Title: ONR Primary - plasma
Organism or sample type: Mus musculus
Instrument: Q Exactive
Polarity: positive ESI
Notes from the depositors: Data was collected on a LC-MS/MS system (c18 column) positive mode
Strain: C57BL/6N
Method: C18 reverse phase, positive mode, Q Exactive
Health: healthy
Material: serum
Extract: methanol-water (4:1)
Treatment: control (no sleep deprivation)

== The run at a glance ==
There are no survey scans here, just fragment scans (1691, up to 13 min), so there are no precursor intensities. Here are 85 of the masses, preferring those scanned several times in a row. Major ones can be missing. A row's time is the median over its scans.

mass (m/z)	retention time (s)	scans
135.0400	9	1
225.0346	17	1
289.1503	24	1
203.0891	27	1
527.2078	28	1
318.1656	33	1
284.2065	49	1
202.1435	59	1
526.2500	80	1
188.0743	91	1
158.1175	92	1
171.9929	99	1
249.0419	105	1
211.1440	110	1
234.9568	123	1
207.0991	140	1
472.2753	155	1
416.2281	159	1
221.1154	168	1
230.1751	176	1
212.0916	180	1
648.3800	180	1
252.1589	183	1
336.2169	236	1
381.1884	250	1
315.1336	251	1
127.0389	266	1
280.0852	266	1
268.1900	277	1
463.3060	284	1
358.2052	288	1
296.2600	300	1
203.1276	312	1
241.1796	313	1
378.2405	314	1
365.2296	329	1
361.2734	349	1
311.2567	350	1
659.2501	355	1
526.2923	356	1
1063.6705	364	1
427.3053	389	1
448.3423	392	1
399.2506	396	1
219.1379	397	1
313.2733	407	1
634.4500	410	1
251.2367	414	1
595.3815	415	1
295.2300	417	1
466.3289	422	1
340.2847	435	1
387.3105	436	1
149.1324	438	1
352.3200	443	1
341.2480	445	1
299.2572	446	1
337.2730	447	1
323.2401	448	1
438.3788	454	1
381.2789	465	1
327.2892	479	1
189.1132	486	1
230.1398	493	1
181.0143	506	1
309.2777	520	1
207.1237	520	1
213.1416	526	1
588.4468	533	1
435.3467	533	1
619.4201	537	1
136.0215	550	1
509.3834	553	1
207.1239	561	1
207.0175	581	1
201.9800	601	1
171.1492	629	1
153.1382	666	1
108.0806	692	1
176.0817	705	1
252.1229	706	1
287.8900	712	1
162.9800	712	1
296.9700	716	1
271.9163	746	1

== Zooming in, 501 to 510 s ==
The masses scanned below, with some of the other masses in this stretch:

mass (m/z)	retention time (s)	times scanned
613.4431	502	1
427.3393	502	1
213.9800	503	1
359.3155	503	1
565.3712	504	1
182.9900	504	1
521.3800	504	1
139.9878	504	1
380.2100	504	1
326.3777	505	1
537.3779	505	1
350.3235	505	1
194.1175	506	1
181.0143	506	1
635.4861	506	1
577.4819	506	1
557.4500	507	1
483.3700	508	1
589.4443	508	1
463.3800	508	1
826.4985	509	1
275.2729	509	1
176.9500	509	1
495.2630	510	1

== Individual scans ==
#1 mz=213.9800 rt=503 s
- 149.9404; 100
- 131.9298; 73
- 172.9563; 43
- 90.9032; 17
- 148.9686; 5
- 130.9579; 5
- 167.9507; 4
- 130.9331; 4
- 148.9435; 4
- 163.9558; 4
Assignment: Reads as inorganic or metal-containing ion. Estimated probability 0.80.

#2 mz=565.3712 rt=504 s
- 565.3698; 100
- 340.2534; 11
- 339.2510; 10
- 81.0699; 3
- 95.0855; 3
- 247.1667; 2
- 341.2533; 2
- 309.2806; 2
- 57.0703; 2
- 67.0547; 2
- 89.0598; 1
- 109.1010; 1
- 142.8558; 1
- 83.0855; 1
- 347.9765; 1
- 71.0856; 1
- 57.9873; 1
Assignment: C30H54NaO8+; most likely C30H54O8 as [M+Na]+. No structure assigned. This ion alone may not settle the call. Estimated probability 0.91.
Peak assignments: 565.3698: C30H54NaO8+ precursor | 339.2510: C18H36NaO4+ | 247.1667: C14H24NaO2+ | 109.1010: C8H13+ | 95.0855: C7H11+ | 83.0855: C6H11+ | 81.0699: C6H9+ | 71.0856: C5H11+ | 67.0547: C5H7+ | 57.0703: C4H9+

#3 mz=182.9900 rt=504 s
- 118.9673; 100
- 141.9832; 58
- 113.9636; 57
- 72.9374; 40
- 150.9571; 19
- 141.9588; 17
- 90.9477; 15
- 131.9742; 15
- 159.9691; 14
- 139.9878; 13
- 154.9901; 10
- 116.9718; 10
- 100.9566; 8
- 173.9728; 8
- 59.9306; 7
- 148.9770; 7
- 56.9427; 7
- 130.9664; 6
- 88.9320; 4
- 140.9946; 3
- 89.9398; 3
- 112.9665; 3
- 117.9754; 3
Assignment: Reads as inorganic or metal-containing ion. Estimated probability 0.80.

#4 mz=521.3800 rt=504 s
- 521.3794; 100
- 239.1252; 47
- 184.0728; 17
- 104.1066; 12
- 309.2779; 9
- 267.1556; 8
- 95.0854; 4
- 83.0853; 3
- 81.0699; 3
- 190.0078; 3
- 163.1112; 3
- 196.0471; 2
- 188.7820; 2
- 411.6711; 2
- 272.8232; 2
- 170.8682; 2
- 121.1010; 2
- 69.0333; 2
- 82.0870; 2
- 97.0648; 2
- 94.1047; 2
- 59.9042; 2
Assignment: Low-mass fragments fit 104.1066 C5H14NO+, 95.0854 C7H11+, 83.0853 C6H11+, 81.0699 C6H9+.

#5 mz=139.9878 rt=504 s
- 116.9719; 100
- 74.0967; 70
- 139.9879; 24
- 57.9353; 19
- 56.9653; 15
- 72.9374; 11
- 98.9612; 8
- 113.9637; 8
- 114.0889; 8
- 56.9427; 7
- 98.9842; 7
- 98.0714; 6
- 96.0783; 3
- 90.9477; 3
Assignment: Reads as inorganic or metal-containing ion. A better scan would help confirm this. Estimated probability 0.78.

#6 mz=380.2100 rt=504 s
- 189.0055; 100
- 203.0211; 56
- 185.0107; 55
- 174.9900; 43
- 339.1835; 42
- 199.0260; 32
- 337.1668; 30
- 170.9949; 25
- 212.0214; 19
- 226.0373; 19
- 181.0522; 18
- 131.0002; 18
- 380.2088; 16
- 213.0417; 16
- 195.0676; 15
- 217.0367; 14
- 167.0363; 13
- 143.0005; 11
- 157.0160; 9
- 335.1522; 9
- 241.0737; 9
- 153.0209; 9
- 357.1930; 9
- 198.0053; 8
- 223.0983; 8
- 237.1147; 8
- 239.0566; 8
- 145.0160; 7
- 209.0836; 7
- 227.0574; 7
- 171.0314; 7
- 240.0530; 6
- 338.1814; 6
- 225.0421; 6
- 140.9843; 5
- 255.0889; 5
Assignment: Reads as metal adduct ion. Estimated probability 0.87.

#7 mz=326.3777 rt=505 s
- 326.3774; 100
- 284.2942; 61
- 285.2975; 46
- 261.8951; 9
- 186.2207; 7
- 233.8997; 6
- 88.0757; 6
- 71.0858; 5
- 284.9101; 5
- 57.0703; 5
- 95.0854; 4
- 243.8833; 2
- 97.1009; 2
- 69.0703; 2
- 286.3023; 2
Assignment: Ion formula probably C22H48N+. A better scan would help confirm this. Some main peaks are unassigned, so the spectrum may be mixed.

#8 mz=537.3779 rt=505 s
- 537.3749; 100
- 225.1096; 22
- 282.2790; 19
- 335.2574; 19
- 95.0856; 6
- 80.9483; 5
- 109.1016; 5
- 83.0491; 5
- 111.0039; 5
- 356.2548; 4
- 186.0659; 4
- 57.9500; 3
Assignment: C29H54NaO7+; most likely C29H54O7 as [M+Na]+. No structure assigned. A better scan would help confirm this. Estimated probability 0.78.
Peak assignments: 537.3749: C29H54NaO7+ precursor | 335.2574: C21H35O3+ | 225.1096: C10H18NaO4+ | 109.1016: C8H13+ | 95.0856: C7H11+ | 83.0491: C5H7O+

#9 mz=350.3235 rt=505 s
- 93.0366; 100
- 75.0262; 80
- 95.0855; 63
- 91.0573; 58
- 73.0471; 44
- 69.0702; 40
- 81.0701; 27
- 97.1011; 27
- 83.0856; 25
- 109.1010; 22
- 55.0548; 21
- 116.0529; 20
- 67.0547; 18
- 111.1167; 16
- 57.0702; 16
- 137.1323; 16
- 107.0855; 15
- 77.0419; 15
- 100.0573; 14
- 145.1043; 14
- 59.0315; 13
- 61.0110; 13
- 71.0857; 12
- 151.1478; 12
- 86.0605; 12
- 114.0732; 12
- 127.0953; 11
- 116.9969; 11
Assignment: Low-mass fragments fit 137.1323 C10H17+, 111.1167 C8H15+, 109.1010 C8H13+, 107.0855 C8H11+, 97.1011 C7H13+, 95.0855 C7H11+, 86.0605 C4H8NO+, 83.0856 C6H11+, 81.0701 C6H9+, 71.0857 C5H11+, 69.0702 C5H9+, 67.0547 C5H7+, 57.0702 C4H9+, 55.0548 C4H7+.

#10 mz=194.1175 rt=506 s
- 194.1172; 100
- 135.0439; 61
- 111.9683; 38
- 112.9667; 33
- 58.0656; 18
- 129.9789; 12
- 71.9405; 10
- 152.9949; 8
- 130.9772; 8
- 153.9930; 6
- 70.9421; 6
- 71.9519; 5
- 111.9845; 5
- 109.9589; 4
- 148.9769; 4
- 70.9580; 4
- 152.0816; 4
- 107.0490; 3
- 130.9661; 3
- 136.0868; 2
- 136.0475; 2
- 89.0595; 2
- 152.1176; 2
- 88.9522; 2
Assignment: Tentatively (4-carboxyphenyl)methyl-trimethylazanium, C[N+](C)(C)Cc1ccc(C(=O)O)cc1 (C11H16NO2, [M]+).

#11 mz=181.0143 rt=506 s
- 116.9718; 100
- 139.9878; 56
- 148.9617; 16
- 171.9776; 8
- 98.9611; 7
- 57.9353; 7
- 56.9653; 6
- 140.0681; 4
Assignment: Reads as inorganic or metal-containing ion. Estimated probability 0.80.

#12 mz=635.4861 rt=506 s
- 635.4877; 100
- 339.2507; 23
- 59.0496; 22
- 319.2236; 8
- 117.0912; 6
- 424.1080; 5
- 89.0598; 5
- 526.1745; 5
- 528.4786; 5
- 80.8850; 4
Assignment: Ion formula probably C36H68NaO7+. Estimated probability 0.53.
Peak assignments: 635.4877: C36H68NaO7+ precursor | 339.2507: C18H36NaO4+ | 319.2236: C18H32NaO3+ | 117.0912: C6H13O2+ | 59.0496: C3H7O+

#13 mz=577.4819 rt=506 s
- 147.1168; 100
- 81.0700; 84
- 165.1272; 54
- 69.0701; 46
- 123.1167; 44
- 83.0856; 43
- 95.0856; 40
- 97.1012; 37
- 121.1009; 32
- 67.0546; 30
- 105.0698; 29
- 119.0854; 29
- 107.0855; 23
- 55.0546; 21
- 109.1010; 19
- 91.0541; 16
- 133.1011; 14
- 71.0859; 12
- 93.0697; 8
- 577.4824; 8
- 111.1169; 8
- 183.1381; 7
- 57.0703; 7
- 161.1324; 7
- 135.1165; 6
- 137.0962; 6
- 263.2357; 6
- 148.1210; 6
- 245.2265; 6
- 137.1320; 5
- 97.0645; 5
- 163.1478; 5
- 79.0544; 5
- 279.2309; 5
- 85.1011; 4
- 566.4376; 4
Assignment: Ion formula probably C36H65O5+. This spectrum alone may not be enough to confirm it. Estimated probability 0.70.
Peak assignments: 577.4824: C36H65O5+ precursor | 279.2309: C18H31O2+ | 245.2265: C18H29+ | 183.1381: C11H19O2+ | 165.1272: C11H17O+ | 163.1478: C12H19+ | 161.1324: C12H17+ | 147.1168: C11H15+ | 137.1320: C10H17+ | 137.0962: C9H13O+ | 135.1165: C10H15+ | 133.1011: C10H13+ | 123.1167: C9H15+ | 121.1009: C9H13+ | 119.0854: C9H11+ | 111.1169: C8H15+ | 109.1010: C8H13+ | 107.0855: C8H11+ | 105.0698: C8H9+ | 97.1012: C7H13+ | 97.0645: C6H9O+ | 95.0856: C7H11+ | 93.0697: C7H9+ | 91.0541: C7H7+ | 85.1011: C6H13+ | 83.0856: C6H11+ | 81.0700: C6H9+ | 79.0544: C6H7+ | 71.0859: C5H11+ | 69.0701: C5H9+ | 67.0546: C5H7+ | 57.0703: C4H9+ | 55.0546: C4H7+

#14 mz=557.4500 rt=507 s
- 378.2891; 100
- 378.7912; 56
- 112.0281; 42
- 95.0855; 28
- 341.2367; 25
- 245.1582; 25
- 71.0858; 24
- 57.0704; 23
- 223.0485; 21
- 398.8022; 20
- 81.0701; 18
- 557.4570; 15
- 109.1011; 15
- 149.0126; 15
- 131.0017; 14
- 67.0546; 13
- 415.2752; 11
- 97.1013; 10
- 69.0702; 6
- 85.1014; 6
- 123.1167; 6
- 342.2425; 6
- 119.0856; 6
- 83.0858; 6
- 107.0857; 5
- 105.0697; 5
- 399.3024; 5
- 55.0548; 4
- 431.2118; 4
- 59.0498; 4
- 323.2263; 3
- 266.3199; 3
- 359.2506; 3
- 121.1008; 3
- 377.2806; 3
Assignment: Low-mass fragments fit 123.1167 C9H15+, 119.0856 C9H11+, 109.1011 C8H13+, 107.0857 C8H11+, 97.1013 C7H13+, 95.0855 C7H11+, 85.1014 C6H13+, 83.0858 C6H11+, 81.0701 C6H9+, 71.0858 C5H11+, 69.0702 C5H9+, 67.0546 C5H7+, 57.0704 C4H9+.

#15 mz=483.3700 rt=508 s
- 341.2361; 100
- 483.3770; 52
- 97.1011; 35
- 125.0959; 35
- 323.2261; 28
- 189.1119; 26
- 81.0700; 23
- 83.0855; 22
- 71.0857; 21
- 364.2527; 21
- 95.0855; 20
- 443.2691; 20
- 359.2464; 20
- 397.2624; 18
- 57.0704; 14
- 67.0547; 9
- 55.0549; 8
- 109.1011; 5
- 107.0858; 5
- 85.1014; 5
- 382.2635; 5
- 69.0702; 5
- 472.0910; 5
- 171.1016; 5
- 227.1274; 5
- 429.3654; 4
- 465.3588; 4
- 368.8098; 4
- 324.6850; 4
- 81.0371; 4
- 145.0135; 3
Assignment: Low-mass fragments fit 125.0959 C8H13O+, 109.1011 C8H13+, 107.0858 C8H11+, 97.1011 C7H13+, 95.0855 C7H11+, 85.1014 C6H13+, 83.0855 C6H11+, 81.0700 C6H9+, 71.0857 C5H11+, 67.0547 C5H7+, 57.0704 C4H9+, 55.0549 C4H7+. Tentative formulas, best first: C27H52N2O3P+, score 0.10.

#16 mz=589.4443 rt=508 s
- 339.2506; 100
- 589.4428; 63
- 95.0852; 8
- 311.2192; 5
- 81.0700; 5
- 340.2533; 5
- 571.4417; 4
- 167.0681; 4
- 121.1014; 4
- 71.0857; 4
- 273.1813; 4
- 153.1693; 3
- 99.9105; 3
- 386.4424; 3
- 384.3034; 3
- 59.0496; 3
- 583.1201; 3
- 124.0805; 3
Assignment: Low-mass fragments fit 95.0852 C7H11+, 81.0700 C6H9+.

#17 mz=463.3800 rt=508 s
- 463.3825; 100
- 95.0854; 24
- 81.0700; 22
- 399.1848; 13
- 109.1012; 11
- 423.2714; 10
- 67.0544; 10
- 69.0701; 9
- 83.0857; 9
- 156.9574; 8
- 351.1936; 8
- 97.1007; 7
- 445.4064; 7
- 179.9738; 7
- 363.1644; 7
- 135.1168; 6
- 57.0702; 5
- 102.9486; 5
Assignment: Low-mass fragments fit 135.1168 C10H15+, 109.1012 C8H13+, 97.1007 C7H13+, 95.0854 C7H11+, 83.0857 C6H11+, 81.0700 C6H9+, 69.0701 C5H9+, 67.0544 C5H7+, 57.0702 C4H9+.

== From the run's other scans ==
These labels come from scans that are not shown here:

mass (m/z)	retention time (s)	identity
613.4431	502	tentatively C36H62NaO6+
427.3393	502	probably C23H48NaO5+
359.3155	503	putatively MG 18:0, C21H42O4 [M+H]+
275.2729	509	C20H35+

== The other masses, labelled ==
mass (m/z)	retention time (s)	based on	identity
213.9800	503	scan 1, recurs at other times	probably an inorganic or metal-containing ion (perhaps background, or a peak's tail)
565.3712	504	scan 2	probably C30H54O8 [M+Na]+
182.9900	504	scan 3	probably an inorganic or metal-containing ion
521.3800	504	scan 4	no label
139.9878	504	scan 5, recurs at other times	probably an inorganic or metal-containing ion (perhaps background, or a peak's tail)
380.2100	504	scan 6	probably a metal adduct ion
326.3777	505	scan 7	tentatively C22H48N+ (the spectrum may be mixed)
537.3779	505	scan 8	probably C29H54O7 [M+Na]+
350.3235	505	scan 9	no label
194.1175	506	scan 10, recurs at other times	tentatively (4-carboxyphenyl)methyl-trimethylazanium, C11H16NO2 [M]+, usually a lab contaminant (perhaps background, or a peak's tail)
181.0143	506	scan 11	probably an inorganic or metal-containing ion
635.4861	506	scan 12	tentatively C36H68NaO7+
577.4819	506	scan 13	tentatively C36H65O5+
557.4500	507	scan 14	no label
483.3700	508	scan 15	no label
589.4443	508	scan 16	no label
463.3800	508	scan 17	no label
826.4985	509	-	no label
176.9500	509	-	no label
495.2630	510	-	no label